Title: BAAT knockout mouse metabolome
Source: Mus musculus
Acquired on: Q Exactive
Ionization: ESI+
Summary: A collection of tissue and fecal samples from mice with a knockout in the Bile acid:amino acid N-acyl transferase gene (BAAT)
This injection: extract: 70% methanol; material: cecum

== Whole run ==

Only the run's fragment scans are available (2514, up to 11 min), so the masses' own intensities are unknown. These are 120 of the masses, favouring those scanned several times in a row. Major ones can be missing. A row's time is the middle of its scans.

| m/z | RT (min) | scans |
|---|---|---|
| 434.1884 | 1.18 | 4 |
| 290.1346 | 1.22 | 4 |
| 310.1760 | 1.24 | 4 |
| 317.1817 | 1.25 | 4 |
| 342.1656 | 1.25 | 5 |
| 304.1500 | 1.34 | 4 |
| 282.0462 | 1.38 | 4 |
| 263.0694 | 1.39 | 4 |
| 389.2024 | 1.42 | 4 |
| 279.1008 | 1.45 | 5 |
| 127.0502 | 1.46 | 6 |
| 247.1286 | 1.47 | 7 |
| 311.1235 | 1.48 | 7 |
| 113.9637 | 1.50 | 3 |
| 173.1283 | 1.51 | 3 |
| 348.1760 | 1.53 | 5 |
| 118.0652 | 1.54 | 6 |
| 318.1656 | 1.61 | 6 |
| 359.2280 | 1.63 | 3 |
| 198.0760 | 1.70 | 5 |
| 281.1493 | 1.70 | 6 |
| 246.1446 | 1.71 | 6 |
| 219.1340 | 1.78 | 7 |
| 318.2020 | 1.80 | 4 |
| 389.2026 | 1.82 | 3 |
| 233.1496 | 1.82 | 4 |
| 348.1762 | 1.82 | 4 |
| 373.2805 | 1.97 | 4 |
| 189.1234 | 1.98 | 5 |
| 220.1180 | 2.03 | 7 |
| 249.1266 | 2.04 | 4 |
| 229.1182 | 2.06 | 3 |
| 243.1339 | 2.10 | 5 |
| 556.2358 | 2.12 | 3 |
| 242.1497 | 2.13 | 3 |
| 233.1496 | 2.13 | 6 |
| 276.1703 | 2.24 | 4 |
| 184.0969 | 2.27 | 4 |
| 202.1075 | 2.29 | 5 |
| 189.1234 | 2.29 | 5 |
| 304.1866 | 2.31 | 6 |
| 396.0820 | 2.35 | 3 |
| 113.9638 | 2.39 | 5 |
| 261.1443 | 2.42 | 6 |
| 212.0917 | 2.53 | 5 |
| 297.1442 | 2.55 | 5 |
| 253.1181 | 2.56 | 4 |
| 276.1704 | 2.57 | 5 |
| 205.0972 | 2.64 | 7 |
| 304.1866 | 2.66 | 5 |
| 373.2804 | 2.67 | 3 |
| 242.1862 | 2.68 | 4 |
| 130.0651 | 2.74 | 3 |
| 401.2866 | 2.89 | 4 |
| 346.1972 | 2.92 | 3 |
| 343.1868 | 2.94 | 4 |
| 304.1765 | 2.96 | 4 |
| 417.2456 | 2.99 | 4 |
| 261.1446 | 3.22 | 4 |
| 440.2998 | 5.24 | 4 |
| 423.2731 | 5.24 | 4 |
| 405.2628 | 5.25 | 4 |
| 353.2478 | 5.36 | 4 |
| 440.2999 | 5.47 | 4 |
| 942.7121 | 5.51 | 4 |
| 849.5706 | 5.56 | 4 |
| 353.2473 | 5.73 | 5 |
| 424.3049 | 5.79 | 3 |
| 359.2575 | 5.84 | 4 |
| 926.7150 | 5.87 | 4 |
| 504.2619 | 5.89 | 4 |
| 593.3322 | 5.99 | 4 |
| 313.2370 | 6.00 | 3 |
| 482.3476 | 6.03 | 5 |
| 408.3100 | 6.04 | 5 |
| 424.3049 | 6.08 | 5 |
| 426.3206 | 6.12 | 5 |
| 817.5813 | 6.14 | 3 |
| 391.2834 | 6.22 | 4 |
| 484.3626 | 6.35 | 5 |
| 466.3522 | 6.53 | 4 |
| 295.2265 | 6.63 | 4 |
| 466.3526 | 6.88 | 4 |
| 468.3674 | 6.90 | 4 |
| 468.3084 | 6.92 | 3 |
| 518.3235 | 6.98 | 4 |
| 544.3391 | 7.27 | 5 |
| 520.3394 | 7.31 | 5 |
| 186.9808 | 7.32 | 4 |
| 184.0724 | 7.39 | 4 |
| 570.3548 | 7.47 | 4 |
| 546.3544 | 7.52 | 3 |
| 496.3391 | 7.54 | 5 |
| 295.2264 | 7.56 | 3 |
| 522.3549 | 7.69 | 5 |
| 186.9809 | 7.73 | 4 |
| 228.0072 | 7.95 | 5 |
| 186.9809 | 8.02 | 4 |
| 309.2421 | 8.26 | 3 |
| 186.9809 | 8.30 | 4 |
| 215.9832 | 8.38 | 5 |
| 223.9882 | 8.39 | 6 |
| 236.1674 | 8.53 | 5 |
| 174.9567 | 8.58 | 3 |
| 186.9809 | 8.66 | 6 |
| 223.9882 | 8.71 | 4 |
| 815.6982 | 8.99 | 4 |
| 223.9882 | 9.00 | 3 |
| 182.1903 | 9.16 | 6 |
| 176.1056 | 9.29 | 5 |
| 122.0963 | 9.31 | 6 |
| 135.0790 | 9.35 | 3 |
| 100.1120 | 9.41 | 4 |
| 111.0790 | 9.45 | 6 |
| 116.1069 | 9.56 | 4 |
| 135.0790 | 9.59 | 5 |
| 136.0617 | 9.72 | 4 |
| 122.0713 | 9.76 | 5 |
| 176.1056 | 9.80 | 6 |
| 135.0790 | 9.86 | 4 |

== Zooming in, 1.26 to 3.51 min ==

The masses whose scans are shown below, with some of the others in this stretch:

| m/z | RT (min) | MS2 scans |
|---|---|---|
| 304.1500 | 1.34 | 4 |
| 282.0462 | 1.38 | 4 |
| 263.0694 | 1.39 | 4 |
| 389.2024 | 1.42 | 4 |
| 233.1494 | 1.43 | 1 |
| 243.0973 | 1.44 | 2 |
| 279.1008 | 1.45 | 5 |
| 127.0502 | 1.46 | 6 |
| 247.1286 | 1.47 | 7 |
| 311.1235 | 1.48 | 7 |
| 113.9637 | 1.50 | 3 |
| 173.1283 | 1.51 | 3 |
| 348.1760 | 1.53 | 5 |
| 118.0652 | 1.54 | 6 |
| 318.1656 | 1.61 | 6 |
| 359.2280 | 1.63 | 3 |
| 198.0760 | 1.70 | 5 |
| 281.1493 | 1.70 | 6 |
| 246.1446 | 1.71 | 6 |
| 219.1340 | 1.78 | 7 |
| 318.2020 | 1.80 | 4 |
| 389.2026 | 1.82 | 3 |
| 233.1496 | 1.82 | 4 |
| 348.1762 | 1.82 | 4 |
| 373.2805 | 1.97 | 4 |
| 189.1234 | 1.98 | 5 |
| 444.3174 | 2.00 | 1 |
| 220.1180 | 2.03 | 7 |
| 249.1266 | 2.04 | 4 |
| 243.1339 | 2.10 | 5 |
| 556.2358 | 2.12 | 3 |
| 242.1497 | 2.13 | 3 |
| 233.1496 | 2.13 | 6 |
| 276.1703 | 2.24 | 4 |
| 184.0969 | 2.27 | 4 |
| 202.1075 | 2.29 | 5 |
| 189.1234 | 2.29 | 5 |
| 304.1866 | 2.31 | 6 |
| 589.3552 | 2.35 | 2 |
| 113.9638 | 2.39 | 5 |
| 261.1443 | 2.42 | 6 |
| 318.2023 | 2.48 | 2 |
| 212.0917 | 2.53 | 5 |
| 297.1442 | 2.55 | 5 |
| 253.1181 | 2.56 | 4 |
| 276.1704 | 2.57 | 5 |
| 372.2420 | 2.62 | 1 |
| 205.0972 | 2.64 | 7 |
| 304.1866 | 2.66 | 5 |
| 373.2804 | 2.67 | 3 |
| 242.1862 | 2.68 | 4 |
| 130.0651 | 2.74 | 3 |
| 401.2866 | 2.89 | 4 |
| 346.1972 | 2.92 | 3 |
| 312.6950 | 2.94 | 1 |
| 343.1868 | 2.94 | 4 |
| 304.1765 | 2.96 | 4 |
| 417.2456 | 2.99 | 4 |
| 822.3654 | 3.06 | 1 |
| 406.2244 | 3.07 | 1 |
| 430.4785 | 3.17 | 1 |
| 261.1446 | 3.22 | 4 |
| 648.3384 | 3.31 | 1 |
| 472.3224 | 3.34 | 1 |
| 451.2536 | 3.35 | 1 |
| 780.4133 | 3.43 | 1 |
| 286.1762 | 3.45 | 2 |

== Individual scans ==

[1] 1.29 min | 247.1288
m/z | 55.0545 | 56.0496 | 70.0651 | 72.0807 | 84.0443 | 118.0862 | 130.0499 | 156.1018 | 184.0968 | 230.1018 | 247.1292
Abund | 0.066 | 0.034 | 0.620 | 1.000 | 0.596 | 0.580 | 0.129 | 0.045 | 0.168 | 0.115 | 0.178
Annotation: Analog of gamma-Glutamylleucine (CC(C)CC(NC(=O)CCC(N)C(=O)O)C(=O)O); mass difference -14.0157, -CH2. (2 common, 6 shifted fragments) Likely C10H18N2O5, observed as [M+H]+. Probably one CH2 fewer (demethylated form or lower homolog); the site is not known. The formula is firmer than the structure.
Peak assignments:
- 56.0496 = C3H6N+
- 72.0807 = C4H10N+
- 84.0443 = C4H6NO+
- 118.0862 = C5H12NO2+
- 130.0499 = C5H8NO3+
- 156.1018 = C8H14NO2+ loss of C2H5NO3
- 184.0968 = C9H14NO3+ loss of CH5NO2
- 230.1018 = C10H16NO5+ loss of NH3
- 247.1292 = precursor

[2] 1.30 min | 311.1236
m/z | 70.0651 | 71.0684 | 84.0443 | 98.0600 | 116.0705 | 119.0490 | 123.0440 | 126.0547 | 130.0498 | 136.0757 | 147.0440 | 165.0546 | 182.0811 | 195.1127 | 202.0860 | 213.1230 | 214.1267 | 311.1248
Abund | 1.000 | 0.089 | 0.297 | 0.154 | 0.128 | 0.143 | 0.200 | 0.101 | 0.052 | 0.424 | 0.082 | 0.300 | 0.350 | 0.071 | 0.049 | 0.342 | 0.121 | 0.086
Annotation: Best structure, with high confidence: Glutamyltyrosine, NC(CCC(=O)NC(Cc1ccc(O)cc1)C(=O)O)C(=O)O (C14H18N2O6, [M+H]+). (p = 0.95). Class: Carboxylic acids and derivatives.
Peak assignments:
- 70.0651 = C4H8N+
- 84.0443 = C4H6NO+
- 98.0600 = C5H8NO+
- 116.0705 = C5H10NO2+
- 119.0490 = C8H7O+
- 123.0440 = C7H7O2+
- 126.0547 = C6H8NO2+
- 130.0498 = C5H8NO3+ (*C(=O)CCC(N)C(=O)O)
- 136.0757 = C8H10NO+ tyrosine immonium
- 147.0440 = C9H7O2+
- 165.0546 = C9H9O3+ (*C(Cc1ccc(O)cc1)C(=O)O)
- 182.0811 = C9H12NO3+ (*NC(Cc1ccc(O)cc1)C(=O)O)
- 195.1127 = C10H15N2O2+
- 202.0860 = C12H12NO2+
- 213.1230 = C10H17N2O3+ loss of C4H2O3
- 311.1248 = precursor
Chance of each structure for C14H18N2O6 [M+H]+:
- Glutamyltyrosine, NC(CCC(=O)NC(Cc1ccc(O)cc1)C(=O)O)C(=O)O 95%
- none of these 5%

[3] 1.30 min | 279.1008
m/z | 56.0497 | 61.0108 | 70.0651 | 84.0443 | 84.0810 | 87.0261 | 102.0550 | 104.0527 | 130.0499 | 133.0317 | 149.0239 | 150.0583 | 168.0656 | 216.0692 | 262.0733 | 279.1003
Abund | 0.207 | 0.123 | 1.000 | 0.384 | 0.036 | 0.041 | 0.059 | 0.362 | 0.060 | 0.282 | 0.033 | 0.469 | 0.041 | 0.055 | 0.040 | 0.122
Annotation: Best structure, with high confidence: gamma-Glutamylmethionine, CSCCC(NC(=O)CCC(N)C(=O)O)C(=O)O (C10H18N2O5S, [M+H]+). (p = 0.95). Class: Carboxylic acids and derivatives.
Peak assignments:
- 56.0497 = C3H6N+
- 61.0108 = C2H5S+
- 70.0651 = C4H8N+
- 84.0443 = C4H6NO+
- 87.0261 = C4H7S+
- 102.0550 = C4H8NO2+ (*CCC(N)C(=O)O)
- 104.0527 = C4H10NS+
- 130.0499 = C5H8NO3+ (*C(=O)CCC(N)C(=O)O)
- 133.0317 = C5H9O2S+ (*C(CCSC)C(=O)O)
- 150.0583 = C5H12NO2S+ (*NC(CCSC)C(=O)O)
- 168.0656 = C8H10NO3+
- 216.0692 = C9H14NO3S+ loss of CH5NO2
- 279.1003 = precursor
Chance of each structure for C10H18N2O5S [M+H]+:
- gamma-Glutamylmethionine, CSCCC(NC(=O)CCC(N)C(=O)O)C(=O)O 95%
- none of these 5%

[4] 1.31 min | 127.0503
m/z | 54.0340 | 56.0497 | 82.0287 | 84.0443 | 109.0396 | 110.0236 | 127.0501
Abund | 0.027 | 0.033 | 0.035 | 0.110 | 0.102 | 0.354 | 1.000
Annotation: Level 2: Thymine | C5H6N2O2 | [M+H]+ | Cc1cnc(O)nc1O. Belongs to Organoheterocyclic compounds / Diazines.
Peak assignments:
- 54.0340 = C3H4N+ loss of C2H3NO2
- 56.0497 = C3H6N+ loss of C2HNO2
- 82.0287 = C4H4NO+ loss of CH3NO
- 84.0443 = C4H6NO+ loss of HNCO
- 109.0396 = C5H5N2O+ loss of H2O
- 110.0236 = C5H4NO2+ loss of NH3
- 127.0501 = precursor

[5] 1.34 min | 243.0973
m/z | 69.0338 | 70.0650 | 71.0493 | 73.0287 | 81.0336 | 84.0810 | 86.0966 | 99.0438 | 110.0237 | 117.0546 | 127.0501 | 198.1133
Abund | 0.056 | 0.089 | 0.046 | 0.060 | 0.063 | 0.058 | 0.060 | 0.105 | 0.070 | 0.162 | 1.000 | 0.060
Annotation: Thymidine, C10H14N2O5, [M+H]+, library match (level 2). SMILES Cc1cn(C2CC(O)C(CO)O2)c(=O)nc1O. (Nucleosides, nucleotides, and analogues / Pyrimidine nucleosides).
Peak assignments:
- 69.0338 = C4H5O+
- 71.0493 = C4H7O+
- 73.0287 = C3H5O2+
- 81.0336 = C5H5O+
- 99.0438 = C5H7O2+
- 110.0237 = C5H4NO2+
- 117.0546 = C5H9O3+ (*C1CC(O)C(CO)O1)
- 127.0501 = C5H7N2O2+ (*n1cc(C)c(O)nc1=O)

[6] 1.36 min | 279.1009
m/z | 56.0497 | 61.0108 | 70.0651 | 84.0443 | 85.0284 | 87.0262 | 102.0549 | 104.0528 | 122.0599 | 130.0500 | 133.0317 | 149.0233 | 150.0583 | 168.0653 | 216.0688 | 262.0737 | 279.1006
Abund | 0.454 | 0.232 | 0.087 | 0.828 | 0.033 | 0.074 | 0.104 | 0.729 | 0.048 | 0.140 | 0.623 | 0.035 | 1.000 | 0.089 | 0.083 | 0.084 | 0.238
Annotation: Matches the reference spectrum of gamma-Glutamylmethionine. Formula C10H18N2O5S, ion [M+H]+, structure CSCCC(NC(=O)CCC(N)C(=O)O)C(=O)O. Regioisomers cannot be ruled out by MS2. Class: Organic acids and derivatives > Carboxylic acids and derivatives.
Peak assignments:
- 56.0497 = C3H6N+
- 61.0108 = C2H5S+
- 84.0443 = C4H6NO+
- 85.0284 = C4H5O2+
- 87.0262 = C4H7S+
- 102.0549 = C4H8NO2+ (*CCC(N)C(=O)O)
- 104.0528 = C4H10NS+
- 122.0599 = C7H8NO+
- 130.0500 = C5H8NO3+ (*C(=O)CCC(N)C(=O)O)
- 133.0317 = C5H9O2S+ (*C(CCSC)C(=O)O)
- 150.0583 = C5H12NO2S+ (*NC(CCSC)C(=O)O)
- 168.0653 = C8H10NO3+
- 216.0688 = C9H14NO3S+ loss of CH5NO2
- 262.0737 = C10H16NO5S+ loss of NH3
- 279.1006 = precursor

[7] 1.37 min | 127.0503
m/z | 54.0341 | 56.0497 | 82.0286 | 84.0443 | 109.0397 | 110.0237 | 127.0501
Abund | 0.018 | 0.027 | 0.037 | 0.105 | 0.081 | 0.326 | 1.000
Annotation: [M+H]+ of Thymine (C5H6N2O2); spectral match. Cc1cnc(O)nc1O No standard was run, so an isomer is possible. Compound class: Organoheterocyclic compounds / Diazines.
Peak assignments:
- 54.0341 = C3H4N+ loss of C2H3NO2
- 56.0497 = C3H6N+ loss of C2HNO2
- 82.0286 = C4H4NO+ loss of CH3NO
- 84.0443 = C4H6NO+ loss of HNCO
- 109.0397 = C5H5N2O+ loss of H2O
- 110.0237 = C5H4NO2+ loss of NH3
- 127.0501 = precursor

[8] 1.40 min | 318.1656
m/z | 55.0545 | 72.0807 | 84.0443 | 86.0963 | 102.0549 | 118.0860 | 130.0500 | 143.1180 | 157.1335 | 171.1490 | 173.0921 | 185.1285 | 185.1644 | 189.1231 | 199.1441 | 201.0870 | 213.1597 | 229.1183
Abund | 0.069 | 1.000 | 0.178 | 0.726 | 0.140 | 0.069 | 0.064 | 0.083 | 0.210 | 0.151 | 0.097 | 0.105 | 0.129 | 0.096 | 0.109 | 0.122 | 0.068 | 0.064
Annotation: C13H24N3O6+; most likely C13H23N3O6 as [M+H]+. No structure assigned. (p = 0.99).
Peak assignments:
- 55.0545 = C4H7+
- 72.0807 = C4H10N+
- 84.0443 = C4H6NO+
- 86.0963 = C5H12N+
- 102.0549 = C4H8NO2+
- 118.0860 = C5H12NO2+
- 130.0500 = C5H8NO3+
- 143.1180 = C7H15N2O+
- 157.1335 = C8H17N2O+
- 171.1490 = C9H19N2O+
- 173.0921 = C7H13N2O3+
- 185.1285 = C9H17N2O2+
- 185.1644 = C10H21N2O+
- 189.1231 = C8H17N2O3+
- 199.1441 = C10H19N2O2+
- 201.0870 = C8H13N2O4+
- 213.1597 = C11H21N2O2+
- 229.1183 = C10H17N2O4+ loss of C3H7NO2
Chance of each structure for C13H23N3O6 [M+H]+:
- Ala-Val-Glu, CC(N)C(=O)NC(C(=O)NC(CCC(=O)O)C(=O)O)C(C)C 9%
- Val-Ala-Glu, CC(NC(=O)C(N)C(C)C)C(=O)NC(CCC(=O)O)C(=O)O 7%
- Gly-Ile-Glu, CCC(C)C(NC(=O)CN)C(=O)NC(CCC(=O)O)C(=O)O 3%
- none of these 81%

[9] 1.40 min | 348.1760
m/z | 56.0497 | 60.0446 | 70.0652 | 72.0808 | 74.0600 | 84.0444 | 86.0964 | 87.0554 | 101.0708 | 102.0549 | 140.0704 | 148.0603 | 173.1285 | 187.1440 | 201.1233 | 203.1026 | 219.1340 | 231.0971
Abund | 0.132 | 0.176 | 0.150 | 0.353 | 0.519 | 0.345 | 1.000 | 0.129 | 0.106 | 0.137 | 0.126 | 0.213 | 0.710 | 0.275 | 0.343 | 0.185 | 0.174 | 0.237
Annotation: C14H26N3O7+; most likely C14H25N3O7 as [M+H]+. No structure assigned. (p = 0.99).
Peak assignments:
- 56.0497 = C3H6N+
- 60.0446 = C2H6NO+
- 70.0652 = C4H8N+
- 72.0808 = C4H10N+
- 74.0600 = C3H8NO+
- 84.0444 = C4H6NO+
- 86.0964 = C5H12N+
- 87.0554 = C3H7N2O+
- 101.0708 = C4H9N2O+
- 102.0549 = C4H8NO2+
- 140.0704 = C7H10NO2+
- 148.0603 = C5H10NO4+
- 173.1285 = C8H17N2O2+
- 187.1440 = C9H19N2O2+
- 201.1233 = C9H17N2O3+
- 203.1026 = C8H15N2O4+
- 219.1340 = C9H19N2O4+
- 231.0971 = C9H15N2O5+

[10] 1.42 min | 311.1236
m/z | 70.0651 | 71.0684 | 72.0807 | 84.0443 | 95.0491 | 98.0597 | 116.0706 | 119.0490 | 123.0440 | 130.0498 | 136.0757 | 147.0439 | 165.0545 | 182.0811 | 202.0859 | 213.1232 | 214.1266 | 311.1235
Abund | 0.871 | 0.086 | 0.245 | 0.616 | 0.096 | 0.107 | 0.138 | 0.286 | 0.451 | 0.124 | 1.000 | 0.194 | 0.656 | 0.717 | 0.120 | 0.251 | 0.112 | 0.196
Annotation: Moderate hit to Glutamyltyrosine, NC(CCC(=O)NC(Cc1ccc(O)cc1)C(=O)O)C(=O)O; C14H18N2O6 as [M+H]+. The formula is firmer than the structure. Belongs to Carboxylic acids and derivatives.
Peak assignments:
- 84.0443 = C4H6NO+
- 95.0491 = C6H7O+
- 119.0490 = C8H7O+
- 123.0440 = C7H7O2+
- 130.0498 = C5H8NO3+
- 136.0757 = C8H10NO+
- 147.0439 = C9H7O2+
- 165.0545 = C9H9O3+
- 182.0811 = C9H12NO3+
- 202.0859 = C12H12NO2+
- 311.1235 = precursor

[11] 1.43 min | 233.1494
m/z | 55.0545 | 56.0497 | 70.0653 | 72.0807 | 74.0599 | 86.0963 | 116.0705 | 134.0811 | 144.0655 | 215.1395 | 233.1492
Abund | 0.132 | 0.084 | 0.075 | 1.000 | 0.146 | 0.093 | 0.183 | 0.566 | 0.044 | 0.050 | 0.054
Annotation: C10H21N2O4+; most likely C10H20N2O4 as [M+H]+. No structure assigned. (p = 1.00). Class: Carboxylic acids and derivatives.
Peak assignments:
- 55.0545 = C4H7+
- 56.0497 = C3H6N+
- 70.0653 = C4H8N+
- 72.0807 = C4H10N+
- 74.0599 = C3H8NO+
- 86.0963 = C5H12N+
- 116.0705 = C5H10NO2+
- 134.0811 = C5H12NO3+ loss of C5H9NO
- 144.0655 = C6H10NO3+ loss of C4H11NO
- 215.1395 = C10H19N2O3+ loss of H2O
- 233.1492 = precursor
Chance of each structure for C10H20N2O4 [M+H]+:
- COC(=O)C(NC(=O)C(N)C(C)C)C(C)O (in silico) 20%
- none of these 80%

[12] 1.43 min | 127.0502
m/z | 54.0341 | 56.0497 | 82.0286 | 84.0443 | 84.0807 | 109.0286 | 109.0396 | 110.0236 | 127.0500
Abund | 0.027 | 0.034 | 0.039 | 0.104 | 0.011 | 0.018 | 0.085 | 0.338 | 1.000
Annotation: [M+H]+ of Thymine (C5H6N2O2); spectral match. n1cc(C)c(O)nc1O. Class: Organoheterocyclic compounds / Diazines.
Peak assignments:
- 54.0341 = C3H4N+ loss of C2H3NO2
- 56.0497 = C3H6N+ loss of C2HNO2
- 82.0286 = C4H4NO+ loss of CH3NO
- 84.0443 = C4H6NO+ loss of HNCO
- 109.0396 = C5H5N2O+ loss of H2O
- 110.0236 = C5H4NO2+ loss of NH3
- 127.0500 = precursor

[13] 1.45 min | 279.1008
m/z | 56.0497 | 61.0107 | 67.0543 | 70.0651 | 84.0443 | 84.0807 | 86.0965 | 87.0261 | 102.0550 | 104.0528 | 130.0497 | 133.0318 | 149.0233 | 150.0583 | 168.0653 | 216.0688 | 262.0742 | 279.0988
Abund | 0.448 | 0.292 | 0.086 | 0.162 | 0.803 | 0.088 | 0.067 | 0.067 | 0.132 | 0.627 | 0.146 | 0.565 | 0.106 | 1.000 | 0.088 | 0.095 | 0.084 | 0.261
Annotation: C10H18N2O5S, [M+H]+: gamma-Glutamylmethionine or an isomer (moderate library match). CSCCC(NC(=O)CCC(N)C(=O)O)C(=O)O. (Organic acids and derivatives > Carboxylic acids and derivatives).
Peak assignments:
- 56.0497 = C3H6N+
- 61.0107 = C2H5S+
- 84.0443 = C4H6NO+
- 87.0261 = C4H7S+
- 102.0550 = C4H8NO2+
- 104.0528 = C4H10NS+
- 130.0497 = C5H8NO3+
- 133.0318 = C5H9O2S+
- 150.0583 = C5H12NO2S+
- 168.0653 = C8H10NO3+
- 216.0688 = C9H14NO3S+ loss of CH5NO2
- 262.0742 = C10H16NO5S+ loss of NH3
- 279.0988 = precursor

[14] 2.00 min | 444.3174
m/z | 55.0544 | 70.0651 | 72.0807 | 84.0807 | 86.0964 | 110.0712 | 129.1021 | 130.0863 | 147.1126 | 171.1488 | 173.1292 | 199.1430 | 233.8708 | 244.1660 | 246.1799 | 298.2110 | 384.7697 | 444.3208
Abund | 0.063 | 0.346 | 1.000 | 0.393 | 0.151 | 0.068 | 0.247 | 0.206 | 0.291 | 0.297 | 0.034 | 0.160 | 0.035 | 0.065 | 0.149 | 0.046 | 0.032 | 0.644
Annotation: Formula candidates: C21H42N5O5+ 0.58. If right, neutral C21H41N5O5, [M+H]+. Under C21H42N5O5+: assigned product ions: 244.1660 C11H22N3O3+, 171.1488 C9H19N2O+, 147.1126 C6H15N2O2+, 130.0863 C6H12NO2+, 129.1021 C6H13N2O+, 110.0712 C5H8N3+, 86.0964 C5H12N+, 84.0807 C5H10N+, 72.0807 C4H10N+, 70.0651 C4H8N+, 55.0544 C4H7+. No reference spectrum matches.

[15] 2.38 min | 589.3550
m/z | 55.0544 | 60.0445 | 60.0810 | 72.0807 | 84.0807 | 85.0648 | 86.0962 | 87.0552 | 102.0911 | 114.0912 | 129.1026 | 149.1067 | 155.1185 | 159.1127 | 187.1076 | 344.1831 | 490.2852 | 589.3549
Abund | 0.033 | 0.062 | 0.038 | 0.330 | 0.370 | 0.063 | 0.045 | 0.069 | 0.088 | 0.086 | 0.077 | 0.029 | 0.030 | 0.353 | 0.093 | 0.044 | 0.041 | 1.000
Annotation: Best ion formula, uncertain: C26H49N6O9+. Another ion of the same compound would help confirm this. (p = 0.53).
Peak assignments:
- 55.0544 = C4H7+
- 60.0445 = C2H6NO+
- 60.0810 = C3H10N+
- 72.0807 = C4H10N+
- 84.0807 = C5H10N+
- 85.0648 = C5H9O+
- 86.0962 = C5H12N+
- 87.0552 = C3H7N2O+
- 102.0911 = C5H12NO+
- 114.0912 = C6H12NO+
- 129.1026 = C6H13N2O+
- 149.1067 = C9H13N2+
- 155.1185 = C8H15N2O+
- 159.1127 = C7H15N2O2+
- 187.1076 = C8H15N2O3+
- 344.1831 = C17H28O7+•
- 490.2852 = C21H40N5O8+ loss of C5H9NO
- 589.3549 = precursor

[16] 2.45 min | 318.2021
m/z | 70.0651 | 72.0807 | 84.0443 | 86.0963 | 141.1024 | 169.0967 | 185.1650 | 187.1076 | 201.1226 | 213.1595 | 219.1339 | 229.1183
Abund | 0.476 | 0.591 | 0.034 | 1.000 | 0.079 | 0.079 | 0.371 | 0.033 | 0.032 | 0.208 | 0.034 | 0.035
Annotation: C14H28N3O5+; most likely C14H27N3O5 as [M+H]+. No structure assigned. (p = 0.97). Class: Polypeptides.
Peak assignments:
- 70.0651 = C4H8N+
- 72.0807 = C4H10N+
- 86.0963 = C5H12N+
- 141.1024 = C7H13N2O+
- 169.0967 = C8H13N2O2+
- 185.1650 = C10H21N2O+
- 213.1595 = C11H21N2O2+
Chance of each structure for C14H27N3O5 [M+H]+:
- Val-Ile-Ser, CCC(C)C(NC(=O)C(N)C(C)C)C(=O)NC(CO)C(=O)O 13%
- Val-Leu-Ser, CC(C)CC(NC(=O)C(N)C(C)C)C(=O)NC(CO)C(=O)O 6%
- Ile-Val-Ser, CCC(C)C(N)C(=O)NC(C(=O)NC(CO)C(=O)O)C(C)C 6%
- Leu-Val-Ser, CC(C)CC(N)C(=O)NC(C(=O)NC(CO)C(=O)O)C(C)C 3%
- none of these 72%

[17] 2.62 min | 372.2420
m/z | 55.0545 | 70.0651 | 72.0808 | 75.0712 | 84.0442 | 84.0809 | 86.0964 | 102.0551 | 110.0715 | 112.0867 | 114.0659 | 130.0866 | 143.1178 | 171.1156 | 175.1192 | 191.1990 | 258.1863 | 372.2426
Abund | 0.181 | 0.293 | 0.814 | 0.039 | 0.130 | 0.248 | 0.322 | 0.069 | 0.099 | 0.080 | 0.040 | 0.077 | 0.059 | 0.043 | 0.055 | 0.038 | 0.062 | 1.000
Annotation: Low-mass fragments fit 143.1178 C7H15N2O+, 130.0866 C6H12NO2+, 112.0867 C5H10N3+, 110.0715 C5H8N3+, 102.0551 C4H8NO2+, 86.0964 C5H12N+, 84.0809 C5H10N+, 84.0442 C4H6NO+, 72.0808 C4H10N+, 70.0651 C4H8N+, 55.0545 C4H7+. Formula candidates: C17H34N5O2S+ 0.14. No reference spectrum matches.

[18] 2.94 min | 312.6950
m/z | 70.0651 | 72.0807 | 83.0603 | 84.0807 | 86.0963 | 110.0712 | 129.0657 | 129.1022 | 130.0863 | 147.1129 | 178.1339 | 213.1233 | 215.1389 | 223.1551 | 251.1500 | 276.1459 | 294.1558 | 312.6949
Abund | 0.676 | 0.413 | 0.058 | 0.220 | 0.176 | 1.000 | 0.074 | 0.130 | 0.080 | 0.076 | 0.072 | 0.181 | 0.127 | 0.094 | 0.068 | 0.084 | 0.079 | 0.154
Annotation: Low-mass fragments fit 110.0712 C5H8N3+, 86.0963 C5H12N+, 84.0807 C5H10N+, 83.0603 C4H7N2+, 72.0807 C4H10N+, 70.0651 C4H8N+. No confident formula. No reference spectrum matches.

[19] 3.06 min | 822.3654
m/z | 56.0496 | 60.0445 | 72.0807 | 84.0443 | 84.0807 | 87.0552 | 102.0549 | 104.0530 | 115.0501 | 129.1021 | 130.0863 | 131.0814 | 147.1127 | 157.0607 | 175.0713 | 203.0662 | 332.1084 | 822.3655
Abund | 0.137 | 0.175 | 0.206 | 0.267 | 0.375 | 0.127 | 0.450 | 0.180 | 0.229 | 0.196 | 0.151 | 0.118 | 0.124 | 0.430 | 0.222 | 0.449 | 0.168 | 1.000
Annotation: Low-mass fragments fit 157.0607 C6H9N2O3+, 147.1127 C6H15N2O2+, 131.0814 C5H11N2O2+, 130.0863 C6H12NO2+, 129.1021 C6H13N2O+, 115.0501 C4H7N2O2+, 102.0549 C4H8NO2+, 87.0552 C3H7N2O+, 84.0807 C5H10N+, 84.0443 C4H6NO+, 72.0807 C4H10N+, 60.0445 C2H6NO+, 56.0496 C3H6N+. No confident formula. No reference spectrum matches.

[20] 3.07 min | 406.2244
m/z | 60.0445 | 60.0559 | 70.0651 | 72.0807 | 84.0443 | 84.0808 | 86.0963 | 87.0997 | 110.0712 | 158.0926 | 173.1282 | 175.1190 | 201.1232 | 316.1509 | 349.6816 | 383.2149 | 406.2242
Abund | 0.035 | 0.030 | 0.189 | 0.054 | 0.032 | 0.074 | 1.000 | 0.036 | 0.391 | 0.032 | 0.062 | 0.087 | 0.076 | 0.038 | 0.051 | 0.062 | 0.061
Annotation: Low-mass fragments fit 173.1282 C8H17N2O2+, 110.0712 C5H8N3+, 86.0963 C5H12N+, 84.0808 C5H10N+, 72.0807 C4H10N+, 70.0651 C4H8N+. No confident formula. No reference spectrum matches.

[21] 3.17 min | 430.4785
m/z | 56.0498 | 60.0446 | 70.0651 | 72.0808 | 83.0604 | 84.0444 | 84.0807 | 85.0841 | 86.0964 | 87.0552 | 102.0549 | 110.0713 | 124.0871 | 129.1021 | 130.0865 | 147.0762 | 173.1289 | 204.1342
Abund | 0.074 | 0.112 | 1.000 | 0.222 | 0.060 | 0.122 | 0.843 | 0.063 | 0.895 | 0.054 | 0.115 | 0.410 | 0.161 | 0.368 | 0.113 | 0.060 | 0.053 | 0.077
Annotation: Low-mass fragments fit 147.0762 C5H11N2O3+, 130.0865 C6H12NO2+, 129.1021 C6H13N2O+, 124.0871 C6H10N3+, 110.0713 C5H8N3+, 102.0549 C4H8NO2+, 87.0552 C3H7N2O+, 86.0964 C5H12N+, 84.0807 C5H10N+, 84.0444 C4H6NO+, 83.0604 C4H7N2+, 72.0808 C4H10N+, 70.0651 C4H8N+, 60.0446 C2H6NO+, 56.0498 C3H6N+. No confident formula. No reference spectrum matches.

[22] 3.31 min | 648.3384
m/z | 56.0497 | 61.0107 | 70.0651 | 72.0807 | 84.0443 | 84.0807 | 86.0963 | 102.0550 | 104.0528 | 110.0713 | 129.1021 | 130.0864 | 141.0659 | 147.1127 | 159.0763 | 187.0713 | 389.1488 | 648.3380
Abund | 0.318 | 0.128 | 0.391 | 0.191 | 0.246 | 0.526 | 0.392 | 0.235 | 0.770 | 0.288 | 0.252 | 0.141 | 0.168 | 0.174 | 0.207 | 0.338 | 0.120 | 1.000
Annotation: Best ion formula, uncertain: C27H50N7O9S+. (p = 0.65).
Peak assignments:
- 56.0497 = C3H6N+
- 61.0107 = C2H5S+
- 70.0651 = C4H8N+
- 72.0807 = C4H10N+
- 84.0443 = C4H6NO+
- 84.0807 = C5H10N+
- 86.0963 = C5H12N+
- 102.0550 = C4H8NO2+
- 104.0528 = C4H10NS+
- 110.0713 = C5H8N3+
- 129.1021 = C6H13N2O+
- 130.0864 = C6H12NO2+
- 141.0659 = C6H9N2O2+
- 147.1127 = C6H15N2O2+
- 159.0763 = C6H11N2O3+
- 187.0713 = C7H11N2O4+
- 389.1488 = C15H25N4O6S+
- 648.3380 = precursor

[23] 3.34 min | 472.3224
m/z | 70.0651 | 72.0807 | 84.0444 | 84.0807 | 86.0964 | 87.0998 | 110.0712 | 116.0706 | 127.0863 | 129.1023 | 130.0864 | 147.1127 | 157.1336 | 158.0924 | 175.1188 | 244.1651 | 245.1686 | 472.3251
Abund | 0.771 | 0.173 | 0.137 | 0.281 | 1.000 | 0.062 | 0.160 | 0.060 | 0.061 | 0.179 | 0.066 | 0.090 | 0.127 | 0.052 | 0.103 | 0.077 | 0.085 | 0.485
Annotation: C21H42N7O5+; most likely C21H41N7O5 as [M+H]+. No structure assigned. (p = 0.86). Class: Polypeptides. A better scan would help confirm this.
Peak assignments:
- 70.0651 = C4H8N+
- 72.0807 = C4H10N+
- 84.0444 = C4H6NO+
- 84.0807 = C5H10N+
- 86.0964 = C5H12N+
- 110.0712 = C5H8N3+
- 116.0706 = C5H10NO2+
- 127.0863 = C6H11N2O+
- 129.1023 = C6H13N2O+
- 130.0864 = C6H12NO2+
- 147.1127 = C6H15N2O2+
- 157.1336 = C8H17N2O+
- 158.0924 = C6H12N3O2+
- 175.1188 = C6H15N4O2+
- 244.1651 = C11H22N3O3+
- 472.3251 = precursor

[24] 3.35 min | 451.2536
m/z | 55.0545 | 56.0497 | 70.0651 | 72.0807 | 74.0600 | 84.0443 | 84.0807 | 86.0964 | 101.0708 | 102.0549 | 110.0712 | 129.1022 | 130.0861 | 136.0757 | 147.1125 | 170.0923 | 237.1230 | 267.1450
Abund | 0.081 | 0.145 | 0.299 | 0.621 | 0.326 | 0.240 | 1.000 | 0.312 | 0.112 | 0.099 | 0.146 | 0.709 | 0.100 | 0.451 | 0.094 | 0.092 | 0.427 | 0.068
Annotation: Low-mass fragments fit 170.0923 C7H12N3O2+, 147.1125 C6H15N2O2+, 136.0757 C8H10NO+, 130.0861 C6H12NO2+, 129.1022 C6H13N2O+, 110.0712 C5H8N3+, 102.0549 C4H8NO2+, 101.0708 C4H9N2O+, 86.0964 C5H12N+, 84.0807 C5H10N+, 84.0443 C4H6NO+, 74.0600 C3H8NO+, 72.0807 C4H10N+, 70.0651 C4H8N+, 56.0497 C3H6N+, 55.0545 C4H7+. No confident formula. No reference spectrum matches.

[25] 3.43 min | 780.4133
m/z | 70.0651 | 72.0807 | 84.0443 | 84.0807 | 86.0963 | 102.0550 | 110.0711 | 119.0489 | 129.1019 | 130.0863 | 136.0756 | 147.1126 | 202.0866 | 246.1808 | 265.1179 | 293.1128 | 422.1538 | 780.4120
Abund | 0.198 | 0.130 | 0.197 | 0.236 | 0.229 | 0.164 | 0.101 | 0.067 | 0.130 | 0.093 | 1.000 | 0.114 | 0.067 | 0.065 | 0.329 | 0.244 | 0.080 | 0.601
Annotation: Low-mass fragments fit 147.1126 C6H15N2O2+, 136.0756 C8H10NO+, 130.0863 C6H12NO2+, 129.1019 C6H13N2O+, 110.0711 C5H8N3+, 102.0550 C4H8NO2+, 86.0963 C5H12N+, 84.0807 C5H10N+, 84.0443 C4H6NO+, 72.0807 C4H10N+, 70.0651 C4H8N+. No confident formula. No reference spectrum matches.

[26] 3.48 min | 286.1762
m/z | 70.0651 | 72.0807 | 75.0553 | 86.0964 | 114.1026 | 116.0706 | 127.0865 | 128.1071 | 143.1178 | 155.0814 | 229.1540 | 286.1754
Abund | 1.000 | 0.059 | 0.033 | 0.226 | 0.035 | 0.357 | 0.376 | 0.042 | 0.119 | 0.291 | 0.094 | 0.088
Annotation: C13H24N3O4+; most likely C13H23N3O4 as [M+H]+. No structure assigned. (p = 0.99).
Peak assignments:
- 70.0651 = C4H8N+
- 72.0807 = C4H10N+
- 86.0964 = C5H12N+
- 116.0706 = C5H10NO2+
- 127.0865 = C6H11N2O+
- 128.1071 = C7H14NO+
- 143.1178 = C7H15N2O+
- 155.0814 = C7H11N2O2+
- 229.1540 = C11H21N2O3+ loss of C2H3NO
- 286.1754 = precursor
Chance of each structure for C13H23N3O4 [M+H]+:
- Gly-Pro-Ile, CCC(C)C(NC(=O)C1CCCN1C(=O)CN)C(=O)O 16%
- Gly-Pro-Leu, CC(C)CC(NC(=O)C1CCCN1C(=O)CN)C(=O)O 10%
- none of these 74%

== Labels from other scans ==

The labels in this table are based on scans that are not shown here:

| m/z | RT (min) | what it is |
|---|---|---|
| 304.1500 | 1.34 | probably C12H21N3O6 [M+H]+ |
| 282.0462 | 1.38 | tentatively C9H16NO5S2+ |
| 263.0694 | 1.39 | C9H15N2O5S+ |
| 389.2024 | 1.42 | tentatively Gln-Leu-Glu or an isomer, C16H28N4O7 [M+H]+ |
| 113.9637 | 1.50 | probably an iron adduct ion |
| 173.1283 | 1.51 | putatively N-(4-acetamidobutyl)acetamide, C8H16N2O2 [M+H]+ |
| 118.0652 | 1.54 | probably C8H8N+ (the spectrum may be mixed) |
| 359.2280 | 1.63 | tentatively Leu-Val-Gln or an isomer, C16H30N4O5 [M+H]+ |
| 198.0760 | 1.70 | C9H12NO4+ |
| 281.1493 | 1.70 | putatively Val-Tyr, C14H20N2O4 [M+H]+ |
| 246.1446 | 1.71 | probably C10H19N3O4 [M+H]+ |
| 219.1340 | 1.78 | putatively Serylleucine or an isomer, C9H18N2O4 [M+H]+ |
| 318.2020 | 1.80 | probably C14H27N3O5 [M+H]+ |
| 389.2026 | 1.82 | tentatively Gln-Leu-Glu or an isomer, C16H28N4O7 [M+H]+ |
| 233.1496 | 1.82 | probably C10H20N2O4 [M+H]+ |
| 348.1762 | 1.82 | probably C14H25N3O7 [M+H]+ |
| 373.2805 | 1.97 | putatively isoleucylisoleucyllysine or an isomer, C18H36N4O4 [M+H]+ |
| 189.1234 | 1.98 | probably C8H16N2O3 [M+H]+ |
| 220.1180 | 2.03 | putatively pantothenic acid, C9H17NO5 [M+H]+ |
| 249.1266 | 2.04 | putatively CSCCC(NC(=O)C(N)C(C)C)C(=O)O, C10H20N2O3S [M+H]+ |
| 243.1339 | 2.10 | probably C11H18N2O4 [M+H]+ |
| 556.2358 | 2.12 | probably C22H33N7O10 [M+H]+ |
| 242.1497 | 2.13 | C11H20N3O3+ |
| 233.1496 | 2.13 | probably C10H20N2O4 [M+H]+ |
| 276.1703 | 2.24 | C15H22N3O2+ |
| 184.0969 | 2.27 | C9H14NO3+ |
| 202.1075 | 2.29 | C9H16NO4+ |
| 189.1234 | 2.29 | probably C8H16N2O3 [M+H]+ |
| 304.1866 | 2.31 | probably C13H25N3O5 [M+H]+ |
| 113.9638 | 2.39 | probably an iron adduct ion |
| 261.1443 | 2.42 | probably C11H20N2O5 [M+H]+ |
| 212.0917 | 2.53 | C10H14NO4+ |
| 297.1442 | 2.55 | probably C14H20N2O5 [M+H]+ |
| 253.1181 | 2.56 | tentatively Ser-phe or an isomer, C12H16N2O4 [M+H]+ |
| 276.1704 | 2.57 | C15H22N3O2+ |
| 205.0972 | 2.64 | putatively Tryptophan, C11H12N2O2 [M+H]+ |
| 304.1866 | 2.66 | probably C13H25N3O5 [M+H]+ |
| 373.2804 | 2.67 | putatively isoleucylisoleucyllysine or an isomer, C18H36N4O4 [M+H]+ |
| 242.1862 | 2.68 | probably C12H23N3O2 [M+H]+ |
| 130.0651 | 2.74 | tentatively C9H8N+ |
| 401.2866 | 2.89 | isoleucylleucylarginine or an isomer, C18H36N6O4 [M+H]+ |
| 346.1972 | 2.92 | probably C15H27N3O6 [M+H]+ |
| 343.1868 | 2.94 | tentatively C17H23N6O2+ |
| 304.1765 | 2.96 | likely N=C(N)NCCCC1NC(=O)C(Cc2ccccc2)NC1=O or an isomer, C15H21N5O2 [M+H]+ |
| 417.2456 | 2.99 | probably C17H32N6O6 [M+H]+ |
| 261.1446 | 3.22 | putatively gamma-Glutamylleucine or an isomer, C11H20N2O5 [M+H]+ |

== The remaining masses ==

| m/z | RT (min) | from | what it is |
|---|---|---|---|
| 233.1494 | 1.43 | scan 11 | probably C10H20N2O4 [M+H]+ |
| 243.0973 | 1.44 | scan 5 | putatively Thymidine, C10H14N2O5 [M+H]+ |
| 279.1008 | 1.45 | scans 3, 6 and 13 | gamma-Glutamylmethionine, C10H18N2O5S [M+H]+ |
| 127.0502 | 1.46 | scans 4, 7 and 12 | putatively Thymine, C5H6N2O2 [M+H]+ |
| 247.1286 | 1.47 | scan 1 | probably C10H18N2O5 [M+H]+ |
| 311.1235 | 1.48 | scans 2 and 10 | Glutamyltyrosine, C14H18N2O6 [M+H]+ |
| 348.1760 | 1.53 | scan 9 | probably C14H25N3O7 [M+H]+ |
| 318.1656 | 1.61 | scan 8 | probably C13H23N3O6 [M+H]+ |
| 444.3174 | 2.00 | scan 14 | unknown |
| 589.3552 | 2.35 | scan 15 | tentatively C26H49N6O9+ |
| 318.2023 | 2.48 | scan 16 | probably C14H27N3O5 [M+H]+ |
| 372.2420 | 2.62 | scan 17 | unknown |
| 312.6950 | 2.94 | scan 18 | unknown |
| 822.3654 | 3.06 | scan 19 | unknown |
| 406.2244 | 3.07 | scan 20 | unknown |
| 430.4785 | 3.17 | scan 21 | unknown |
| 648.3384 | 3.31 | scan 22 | tentatively C27H50N7O9S+ |
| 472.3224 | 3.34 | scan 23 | probably C21H41N7O5 [M+H]+ |
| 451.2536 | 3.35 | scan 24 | unknown |
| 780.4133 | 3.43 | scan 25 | unknown |
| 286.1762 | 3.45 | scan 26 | probably C13H23N3O4 [M+H]+ |